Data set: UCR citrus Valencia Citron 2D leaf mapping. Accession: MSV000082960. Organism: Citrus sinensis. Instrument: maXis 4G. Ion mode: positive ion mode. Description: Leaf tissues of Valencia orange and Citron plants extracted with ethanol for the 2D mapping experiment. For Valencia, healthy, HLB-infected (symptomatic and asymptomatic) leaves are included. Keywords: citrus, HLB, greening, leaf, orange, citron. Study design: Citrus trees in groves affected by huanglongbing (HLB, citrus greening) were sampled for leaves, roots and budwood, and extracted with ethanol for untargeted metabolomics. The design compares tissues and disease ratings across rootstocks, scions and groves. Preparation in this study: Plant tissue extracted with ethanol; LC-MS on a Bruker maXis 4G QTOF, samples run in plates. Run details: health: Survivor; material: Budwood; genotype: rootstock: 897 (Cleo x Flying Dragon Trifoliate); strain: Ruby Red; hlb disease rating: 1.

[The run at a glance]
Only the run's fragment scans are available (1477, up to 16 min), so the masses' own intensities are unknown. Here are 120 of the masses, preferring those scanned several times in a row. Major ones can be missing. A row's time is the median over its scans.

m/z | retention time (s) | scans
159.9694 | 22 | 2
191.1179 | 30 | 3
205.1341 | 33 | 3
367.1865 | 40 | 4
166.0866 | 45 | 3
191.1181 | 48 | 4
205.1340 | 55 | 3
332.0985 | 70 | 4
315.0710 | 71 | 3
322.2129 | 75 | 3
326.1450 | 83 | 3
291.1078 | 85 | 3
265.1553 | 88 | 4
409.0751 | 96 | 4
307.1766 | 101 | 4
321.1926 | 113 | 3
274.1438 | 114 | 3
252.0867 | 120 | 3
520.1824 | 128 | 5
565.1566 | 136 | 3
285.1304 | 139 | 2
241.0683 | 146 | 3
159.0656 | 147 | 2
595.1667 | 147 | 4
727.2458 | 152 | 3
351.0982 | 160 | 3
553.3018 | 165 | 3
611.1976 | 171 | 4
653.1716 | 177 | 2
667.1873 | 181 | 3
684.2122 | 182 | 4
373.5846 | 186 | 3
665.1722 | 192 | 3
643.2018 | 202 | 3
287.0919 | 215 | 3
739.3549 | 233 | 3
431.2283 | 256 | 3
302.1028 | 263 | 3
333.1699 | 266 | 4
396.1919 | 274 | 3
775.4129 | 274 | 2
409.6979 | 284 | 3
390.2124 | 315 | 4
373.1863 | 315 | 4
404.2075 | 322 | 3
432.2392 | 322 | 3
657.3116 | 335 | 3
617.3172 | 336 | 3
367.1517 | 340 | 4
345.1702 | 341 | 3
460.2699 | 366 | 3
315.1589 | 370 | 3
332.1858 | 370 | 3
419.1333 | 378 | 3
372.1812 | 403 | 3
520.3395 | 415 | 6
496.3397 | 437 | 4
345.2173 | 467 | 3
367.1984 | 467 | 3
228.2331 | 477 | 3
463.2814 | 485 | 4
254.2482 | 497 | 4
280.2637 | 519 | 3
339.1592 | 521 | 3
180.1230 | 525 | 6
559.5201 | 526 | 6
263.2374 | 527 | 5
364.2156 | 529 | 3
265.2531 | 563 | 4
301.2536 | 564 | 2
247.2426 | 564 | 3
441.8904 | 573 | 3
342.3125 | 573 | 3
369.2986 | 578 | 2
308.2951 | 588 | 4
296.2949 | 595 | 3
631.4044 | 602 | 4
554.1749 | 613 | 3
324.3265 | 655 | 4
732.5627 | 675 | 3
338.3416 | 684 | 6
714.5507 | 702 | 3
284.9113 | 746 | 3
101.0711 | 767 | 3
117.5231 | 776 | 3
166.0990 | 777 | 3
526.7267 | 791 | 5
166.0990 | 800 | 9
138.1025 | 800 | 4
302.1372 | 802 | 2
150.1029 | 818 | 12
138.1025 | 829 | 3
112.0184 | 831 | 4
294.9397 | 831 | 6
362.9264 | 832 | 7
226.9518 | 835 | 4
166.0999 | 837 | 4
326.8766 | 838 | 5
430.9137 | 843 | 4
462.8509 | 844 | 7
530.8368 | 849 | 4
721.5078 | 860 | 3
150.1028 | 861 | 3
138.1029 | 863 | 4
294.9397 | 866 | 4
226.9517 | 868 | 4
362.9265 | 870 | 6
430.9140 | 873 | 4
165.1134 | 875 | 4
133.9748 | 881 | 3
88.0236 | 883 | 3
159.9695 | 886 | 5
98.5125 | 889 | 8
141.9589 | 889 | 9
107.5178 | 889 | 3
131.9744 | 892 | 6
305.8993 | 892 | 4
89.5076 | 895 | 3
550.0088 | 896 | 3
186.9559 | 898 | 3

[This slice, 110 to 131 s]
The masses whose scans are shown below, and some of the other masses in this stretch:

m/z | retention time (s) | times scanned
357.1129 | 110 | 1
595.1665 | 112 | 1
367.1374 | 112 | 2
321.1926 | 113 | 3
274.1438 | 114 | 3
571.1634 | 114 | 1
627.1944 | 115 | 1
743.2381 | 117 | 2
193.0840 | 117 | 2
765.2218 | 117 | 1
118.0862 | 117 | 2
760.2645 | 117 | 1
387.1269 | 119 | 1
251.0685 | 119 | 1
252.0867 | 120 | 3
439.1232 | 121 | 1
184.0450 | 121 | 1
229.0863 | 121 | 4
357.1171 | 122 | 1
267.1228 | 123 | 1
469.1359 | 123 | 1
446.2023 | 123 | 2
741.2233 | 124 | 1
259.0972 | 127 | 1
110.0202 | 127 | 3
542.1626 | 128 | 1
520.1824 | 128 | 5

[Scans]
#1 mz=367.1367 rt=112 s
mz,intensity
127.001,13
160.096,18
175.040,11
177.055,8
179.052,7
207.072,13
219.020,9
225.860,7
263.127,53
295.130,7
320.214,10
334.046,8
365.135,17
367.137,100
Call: Ion formula probably C16H24NaO8+. A better scan would help confirm this.

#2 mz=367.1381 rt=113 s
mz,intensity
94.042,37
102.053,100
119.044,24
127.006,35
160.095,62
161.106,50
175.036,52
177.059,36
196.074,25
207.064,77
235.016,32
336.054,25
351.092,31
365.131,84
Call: Ion formula probably C16H24NaO8+. A better scan would help confirm this.

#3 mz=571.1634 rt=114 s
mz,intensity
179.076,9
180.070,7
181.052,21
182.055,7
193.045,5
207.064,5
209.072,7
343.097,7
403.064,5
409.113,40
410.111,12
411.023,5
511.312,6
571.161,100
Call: The ion is C23H32NaO15+. A better scan would help confirm this.

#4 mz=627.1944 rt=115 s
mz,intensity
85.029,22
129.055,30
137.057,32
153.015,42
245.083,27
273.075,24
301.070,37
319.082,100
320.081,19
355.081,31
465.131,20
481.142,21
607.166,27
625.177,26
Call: Ion formula probably C28H35O16+. Estimated probability 0.84. Likely class: Flavonoids.
Peak assignments:
  85.029 C4H5O2+
  129.055 C6H9O3+
  273.075 C15H13O5+
  301.070 C16H13O6+
  319.082 C16H15O7+
  355.081 C19H15O7+
Structure candidates for C28H34O16 [M+H]+, most likely first:
  COc1ccc(C2Oc3cc(OC4OC(CO)C(O)C(O)C4OC4OC(C)C(O)C(O)C4O)cc(O)c3C(=O)C2O)cc1O: 0.21
  COc1cc(C2Oc3cc(O)cc(O)c3C(=O)C2OC2OC(COC3OC(C)C(O)C(O)C3O)C(O)C(O)C2O)ccc1O: 0.06
  not listed: 0.73

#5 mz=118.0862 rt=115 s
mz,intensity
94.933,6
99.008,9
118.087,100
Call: Ion formula probably C5H12NO2+. A better scan would help confirm this.

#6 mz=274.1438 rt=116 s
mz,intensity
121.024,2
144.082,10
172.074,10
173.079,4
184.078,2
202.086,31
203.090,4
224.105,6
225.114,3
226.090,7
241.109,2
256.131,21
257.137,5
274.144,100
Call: The ion is C16H20NO3+. A better scan would help confirm this.

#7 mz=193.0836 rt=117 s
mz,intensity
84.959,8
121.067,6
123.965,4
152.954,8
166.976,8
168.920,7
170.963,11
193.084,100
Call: The ion is C9H14NaO3+. Another ion of the same compound would help confirm this.

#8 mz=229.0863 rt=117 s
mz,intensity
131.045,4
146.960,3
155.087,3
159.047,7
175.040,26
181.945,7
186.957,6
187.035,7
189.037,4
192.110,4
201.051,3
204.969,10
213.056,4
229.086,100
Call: The ion is C14H13O3+.

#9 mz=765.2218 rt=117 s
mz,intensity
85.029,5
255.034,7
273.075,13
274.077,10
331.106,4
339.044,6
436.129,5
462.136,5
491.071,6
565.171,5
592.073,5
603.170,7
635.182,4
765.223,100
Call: Ion formula probably C33H42NaO19+. A better scan would help confirm this. Estimated probability 0.85.
Peak assignments:
  85.029 C4H5O2+
  491.071 C18H19O16+
  603.170 C27H32NaO14+
  765.223 C33H42NaO19+ precursor
Structure candidates for C33H42O19 [M+Na]+, most likely first:
  Troxerutin, CC1OC(OCC2OC(Oc3c(-c4ccc(OCCO)c(OCCO)c4)oc4cc(OCCO)cc(O)c4c3=O)C(O)C(O)C2O)C(O)C(O)C1O: 0.17
  CC1OC(OCC2OC(Oc3cc(O)c4c(c3)OC(c3ccc(OC5OC(CO)C(O)C(O)C5O)cc3)CC4=O)C(O)C(O)C2O)C(O)C(O)C1O: 0.03
  not listed: 0.80

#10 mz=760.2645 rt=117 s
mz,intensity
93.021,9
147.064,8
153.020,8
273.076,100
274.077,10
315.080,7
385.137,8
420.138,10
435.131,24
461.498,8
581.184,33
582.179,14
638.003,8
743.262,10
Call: C33H46NO19+; most likely C33H42O19 as [M+NH4]+. No structure assigned. Estimated probability 0.77.
Peak assignments:
  273.076 C15H13O5+
  420.138 C13H26NO14+
  581.184 C27H33O14+
  582.179 C26H32NO14+
Structure candidates for C33H42O19 [M+NH4]+, most likely first:
  CC1OC(OC2C(Oc3cc(O)c4c(c3)OC(c3ccc(O)cc3)CC4=O)OC(CO)C(O)C2O)C(O)C(O)C1OC1OC(CO)C(O)C(O)C1O: 0.14
  CC1OC(OCC2OC(Oc3cc(O)c4c(c3)OC(c3ccc(OC5OC(CO)C(O)C(O)C5O)cc3)CC4=O)C(O)C(O)C2O)C(O)C(O)C1O: 0.08
  CC1OC(OC2C(Oc3cc(O)c4c(c3)OC(c3ccc(OC5OC(CO)C(O)C(O)C5O)cc3)CC4=O)OC(CO)C(O)C2O)C(O)C(O)C1O: 0.07
  CC1OC(OCC2OC(OC3=Cc4c(O)cc(O)cc4OC3c3ccc(O)cc3)C(OC3OC(CO)C(O)C(O)C3O)C(O)C2O)C(O)C(O)C1O: 0.04
  not listed: 0.67

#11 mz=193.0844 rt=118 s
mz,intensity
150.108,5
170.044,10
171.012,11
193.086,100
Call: The ion is C11H13O3+. A better scan would help confirm this.

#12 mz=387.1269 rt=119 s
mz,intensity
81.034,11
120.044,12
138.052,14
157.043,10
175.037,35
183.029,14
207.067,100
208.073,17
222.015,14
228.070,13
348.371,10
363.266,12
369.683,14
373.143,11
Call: C17H23O10+; most likely C17H22O10 as [M+H]+. No structure assigned. A better scan would help confirm this. Estimated probability 0.76.
Peak assignments:
  81.034 C5H5O+
  183.029 C8H7O5+
  207.067 C11H11O4+

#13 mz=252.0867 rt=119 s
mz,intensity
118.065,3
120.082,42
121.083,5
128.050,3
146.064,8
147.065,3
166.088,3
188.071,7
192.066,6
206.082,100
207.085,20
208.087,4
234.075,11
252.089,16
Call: [M+H]+ of C12H13NO5, probably n-carboxyacetyl-d-phenylalanine, O=C(O)CC(=O)NC(Cc1ccccc1)C(=O)O. Estimated probability 0.73. Likely class: Carboxylic acids and derivatives.
Peak assignments:
  120.082 C8H10N+ phenylalanine immonium
  188.071 C11H10NO2+ (CH2O2 + H2O lost)
  192.066 C10H10NO3+ from *C(=O)NC(Cc1ccccc1)C(=O)O
  206.082 C11H12NO3+ (CH2O2 lost)
  234.075 C12H12NO4+ (H2O lost)
  252.089 C12H14NO5+ precursor
Structure candidates for C12H13NO5 [M+H]+, most likely first:
  n-carboxyacetyl-d-phenylalanine, O=C(O)CC(=O)NC(Cc1ccccc1)C(=O)O: 0.73
  not listed: 0.27

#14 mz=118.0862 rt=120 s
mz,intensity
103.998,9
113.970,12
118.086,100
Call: Ion formula probably C5H12NO2+. A better scan would help confirm this.

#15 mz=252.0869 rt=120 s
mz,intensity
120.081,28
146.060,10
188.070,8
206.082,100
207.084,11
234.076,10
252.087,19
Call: [M+H]+ of C12H13NO5, probably n-carboxyacetyl-d-phenylalanine, O=C(O)CC(=O)NC(Cc1ccccc1)C(=O)O. Estimated probability 0.74.
Peak assignments:
  120.081 C8H10N+ phenylalanine immonium
  146.060 C9H8NO+
  188.070 C11H10NO2+ (CH2O2 + H2O lost)
  206.082 C11H12NO3+ (CH2O2 lost)
  234.076 C12H12NO4+ (H2O lost)
  252.087 C12H14NO5+ precursor
Structure candidates for C12H13NO5 [M+H]+, most likely first:
  n-carboxyacetyl-d-phenylalanine, O=C(O)CC(=O)NC(Cc1ccccc1)C(=O)O: 0.74
  not listed: 0.26

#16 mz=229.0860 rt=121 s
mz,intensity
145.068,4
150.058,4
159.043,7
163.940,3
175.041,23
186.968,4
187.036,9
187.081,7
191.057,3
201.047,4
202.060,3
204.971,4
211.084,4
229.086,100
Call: The ion is C14H13O3+. May be an in-source fragment.

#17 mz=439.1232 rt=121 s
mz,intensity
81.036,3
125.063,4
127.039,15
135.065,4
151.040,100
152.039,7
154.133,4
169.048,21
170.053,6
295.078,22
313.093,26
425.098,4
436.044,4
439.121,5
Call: Ion formula probably C20H23O11+. A better scan would help confirm this. Estimated probability 0.80.
Peak assignments:
  127.039 C6H7O3+
  151.040 C8H7O3+
  313.093 C14H17O8+
  439.121 C20H23O11+ precursor
Structure candidates for C20H22O11 [M+H]+, most likely first:
  COc1cc(C(=O)OCC2OC(Oc3cc(O)cc(O)c3)C(O)C(O)C2O)ccc1O: 0.10
  COc1cc(C(=O)c2c(O)cc(O)cc2OC2OC(CO)C(O)C(O)C2O)ccc1O: 0.04
  not listed: 0.86

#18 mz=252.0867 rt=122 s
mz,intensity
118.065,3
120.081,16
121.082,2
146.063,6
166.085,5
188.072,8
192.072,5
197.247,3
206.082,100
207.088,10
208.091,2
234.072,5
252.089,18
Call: [M+H]+ of C12H13NO5, probably n-carboxyacetyl-d-phenylalanine, O=C(O)CC(=O)NC(Cc1ccccc1)C(=O)O. Estimated probability 0.72. Likely class: Carboxylic acids and derivatives.
Peak assignments:
  120.081 C8H10N+ phenylalanine immonium
  166.085 C9H12NO2+ from *NC(Cc1ccccc1)C(=O)O
  188.072 C11H10NO2+ (CH2O2 + H2O lost)
  206.082 C11H12NO3+ (CH2O2 lost)
  252.089 C12H14NO5+ precursor
Structure candidates for C12H13NO5 [M+H]+, most likely first:
  n-carboxyacetyl-d-phenylalanine, O=C(O)CC(=O)NC(Cc1ccccc1)C(=O)O: 0.72
  not listed: 0.28

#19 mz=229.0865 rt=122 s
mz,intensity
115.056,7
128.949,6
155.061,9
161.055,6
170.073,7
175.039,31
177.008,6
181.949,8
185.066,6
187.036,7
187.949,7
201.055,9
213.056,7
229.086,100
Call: Ion formula probably C14H13O3+. May be an in-source fragment.

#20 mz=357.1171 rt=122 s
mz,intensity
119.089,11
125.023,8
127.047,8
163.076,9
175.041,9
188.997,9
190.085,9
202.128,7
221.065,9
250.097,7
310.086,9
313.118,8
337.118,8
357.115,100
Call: The ion is C14H22NaO9+. A better scan would help confirm this.

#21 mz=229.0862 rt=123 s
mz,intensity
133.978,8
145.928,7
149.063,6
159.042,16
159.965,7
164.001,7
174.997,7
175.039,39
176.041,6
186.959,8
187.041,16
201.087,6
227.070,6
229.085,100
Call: The ion is C14H13O3+. May be an in-source fragment.

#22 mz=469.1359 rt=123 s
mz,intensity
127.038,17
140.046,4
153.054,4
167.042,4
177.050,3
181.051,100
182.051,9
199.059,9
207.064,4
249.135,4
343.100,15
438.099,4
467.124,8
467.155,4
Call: [M+H]+ of C21H24O12; a weak lead is COc1cc(C(=O)OCC2OC(Oc3cc(O)cc(O)c3)C(O)C(O)C2O)cc(OC)c1O or something close to it. Estimated probability 0.52. Likely class: Tannins.
Peak assignments:
  127.038 C6H7O3+
  153.054 C8H9O3+
  181.051 C9H9O4+
  199.059 C9H11O5+
  207.064 C11H11O4+
  343.100 C15H19O9+
Structure candidates for C21H24O12 [M+H]+, most likely first:
  COc1cc(C(=O)OCC2OC(Oc3cc(O)cc(O)c3)C(O)C(O)C2O)cc(OC)c1O: 0.25
  COc1cc(C(=O)OCC2OC(Oc3c(C)occc3=O)C(O)C(O)C2O)cc(OC)c1O (in silico): 0.04
  not listed: 0.71

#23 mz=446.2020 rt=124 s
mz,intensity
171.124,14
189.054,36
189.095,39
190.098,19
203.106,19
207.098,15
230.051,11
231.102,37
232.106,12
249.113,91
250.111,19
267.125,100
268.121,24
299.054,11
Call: Ion formula probably C20H32NO10+. Estimated probability 0.57.
Peak assignments:
  189.054 C11H9O3+
  203.106 C13H15O2+
  230.051 C5H12NO9+
  231.102 C14H15O3+
  249.113 C14H17O4+

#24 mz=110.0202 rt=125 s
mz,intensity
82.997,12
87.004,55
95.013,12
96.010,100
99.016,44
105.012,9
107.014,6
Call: Reads as inorganic or metal-containing ion. A better scan would help confirm this. Estimated probability 0.80.

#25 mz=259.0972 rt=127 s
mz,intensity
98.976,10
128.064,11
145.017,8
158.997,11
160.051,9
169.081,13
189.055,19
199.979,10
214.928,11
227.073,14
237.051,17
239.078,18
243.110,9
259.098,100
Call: The ion is C15H15O4+. A better scan would help confirm this.

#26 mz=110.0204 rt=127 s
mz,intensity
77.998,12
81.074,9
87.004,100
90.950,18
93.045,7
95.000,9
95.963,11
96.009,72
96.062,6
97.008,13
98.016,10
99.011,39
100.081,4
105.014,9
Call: Reads as inorganic or metal-containing ion. A better scan would help confirm this. Estimated probability 0.90.

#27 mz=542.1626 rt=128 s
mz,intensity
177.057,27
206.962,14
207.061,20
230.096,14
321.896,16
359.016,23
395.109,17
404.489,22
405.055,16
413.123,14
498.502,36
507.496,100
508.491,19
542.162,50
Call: The ion is C25H29NNaO11+. Another ion of the same compound would help confirm this. Some main peaks are unassigned, so the spectrum may be mixed.

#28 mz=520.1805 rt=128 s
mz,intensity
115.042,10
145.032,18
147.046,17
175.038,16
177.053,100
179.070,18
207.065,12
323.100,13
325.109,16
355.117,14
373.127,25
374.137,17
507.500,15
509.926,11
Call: C25H30NO11+; most likely C25H29NO11 as [M+H]+. No structure assigned. Estimated probability 0.90. Likely class: Carboxylic acids and derivatives. A better scan would help confirm this.
Peak assignments:
  147.046 C9H7O2+
  175.038 C10H7O3+
  179.070 C10H11O3+
  207.065 C11H11O4+
  325.109 C19H17O5+
  355.117 C20H19O6+
  373.127 C20H21O7+
Structure candidates for C25H29NO11 [M+H]+, most likely first:
  COc1cc(C(O)C(CO)Oc2ccc(C=CC(=O)NC(CCC(=O)O)C(=O)O)cc2OC)ccc1O (in silico): 0.19
  not listed: 0.81

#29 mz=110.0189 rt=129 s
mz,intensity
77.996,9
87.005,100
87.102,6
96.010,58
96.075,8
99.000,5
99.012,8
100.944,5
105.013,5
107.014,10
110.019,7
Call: Reads as inorganic or metal-containing ion. Estimated probability 0.81.

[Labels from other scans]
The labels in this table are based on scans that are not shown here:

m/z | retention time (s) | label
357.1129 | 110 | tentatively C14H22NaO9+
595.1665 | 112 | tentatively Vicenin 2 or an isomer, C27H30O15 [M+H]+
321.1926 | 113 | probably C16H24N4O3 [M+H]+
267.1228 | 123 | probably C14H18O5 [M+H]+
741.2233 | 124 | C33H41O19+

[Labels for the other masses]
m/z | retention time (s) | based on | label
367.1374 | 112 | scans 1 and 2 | tentatively C16H24NaO8+
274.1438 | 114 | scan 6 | probably C16H20NO3+
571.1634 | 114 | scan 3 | probably C23H32NaO15+
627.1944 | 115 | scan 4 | tentatively C28H35O16+
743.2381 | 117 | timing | probably [M+H]+ of the molecule that gives 760.2645 (C33H42O19)
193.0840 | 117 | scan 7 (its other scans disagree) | probably C9H14NaO3+
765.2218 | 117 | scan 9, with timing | probably [M+Na]+ of the molecule that gives 760.2645 (C33H42O19)
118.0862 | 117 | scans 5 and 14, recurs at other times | tentatively C5H12NO2+ (perhaps background, or a peak's tail)
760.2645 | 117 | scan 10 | probably C33H42O19 [M+NH4]+
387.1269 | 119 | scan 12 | probably C17H22O10 [M+H]+
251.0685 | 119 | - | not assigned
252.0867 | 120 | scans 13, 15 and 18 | likely n-carboxyacetyl-d-phenylalanine, C12H13NO5 [M+H]+
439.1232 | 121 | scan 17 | tentatively C20H23O11+
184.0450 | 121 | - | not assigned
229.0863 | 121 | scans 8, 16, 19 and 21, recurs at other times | probably C14H13O3+ (perhaps background, or a peak's tail)
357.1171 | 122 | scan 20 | probably C14H22NaO9+
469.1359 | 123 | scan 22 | tentatively COc1cc(C(=O)OCC2OC(Oc3cc(O)cc(O)c3)C(O)C(O)C2O)cc(OC)c1O or an isomer, C21H24O12 [M+H]+
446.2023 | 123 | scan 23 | tentatively C20H32NO10+
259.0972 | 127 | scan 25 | probably C15H15O4+
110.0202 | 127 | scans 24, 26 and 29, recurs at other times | probably an inorganic or metal-containing ion (perhaps background, or a peak's tail)
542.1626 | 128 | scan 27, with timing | probably [M+Na]+ of the molecule that gives 520.1824 (C25H29NO11)
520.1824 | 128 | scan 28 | probably C25H29NO11 [M+H]+

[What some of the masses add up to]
- At 117 s, 3 masses probably come from one molecule, C33H42O19: 760.2645 [M+NH4]+, 743.2381 [M+H]+ and 765.2218 [M+Na]+.
- At 128 s, 2 masses probably come from one molecule, C25H29NO11: 520.1824 [M+H]+ and 542.1626 [M+Na]+.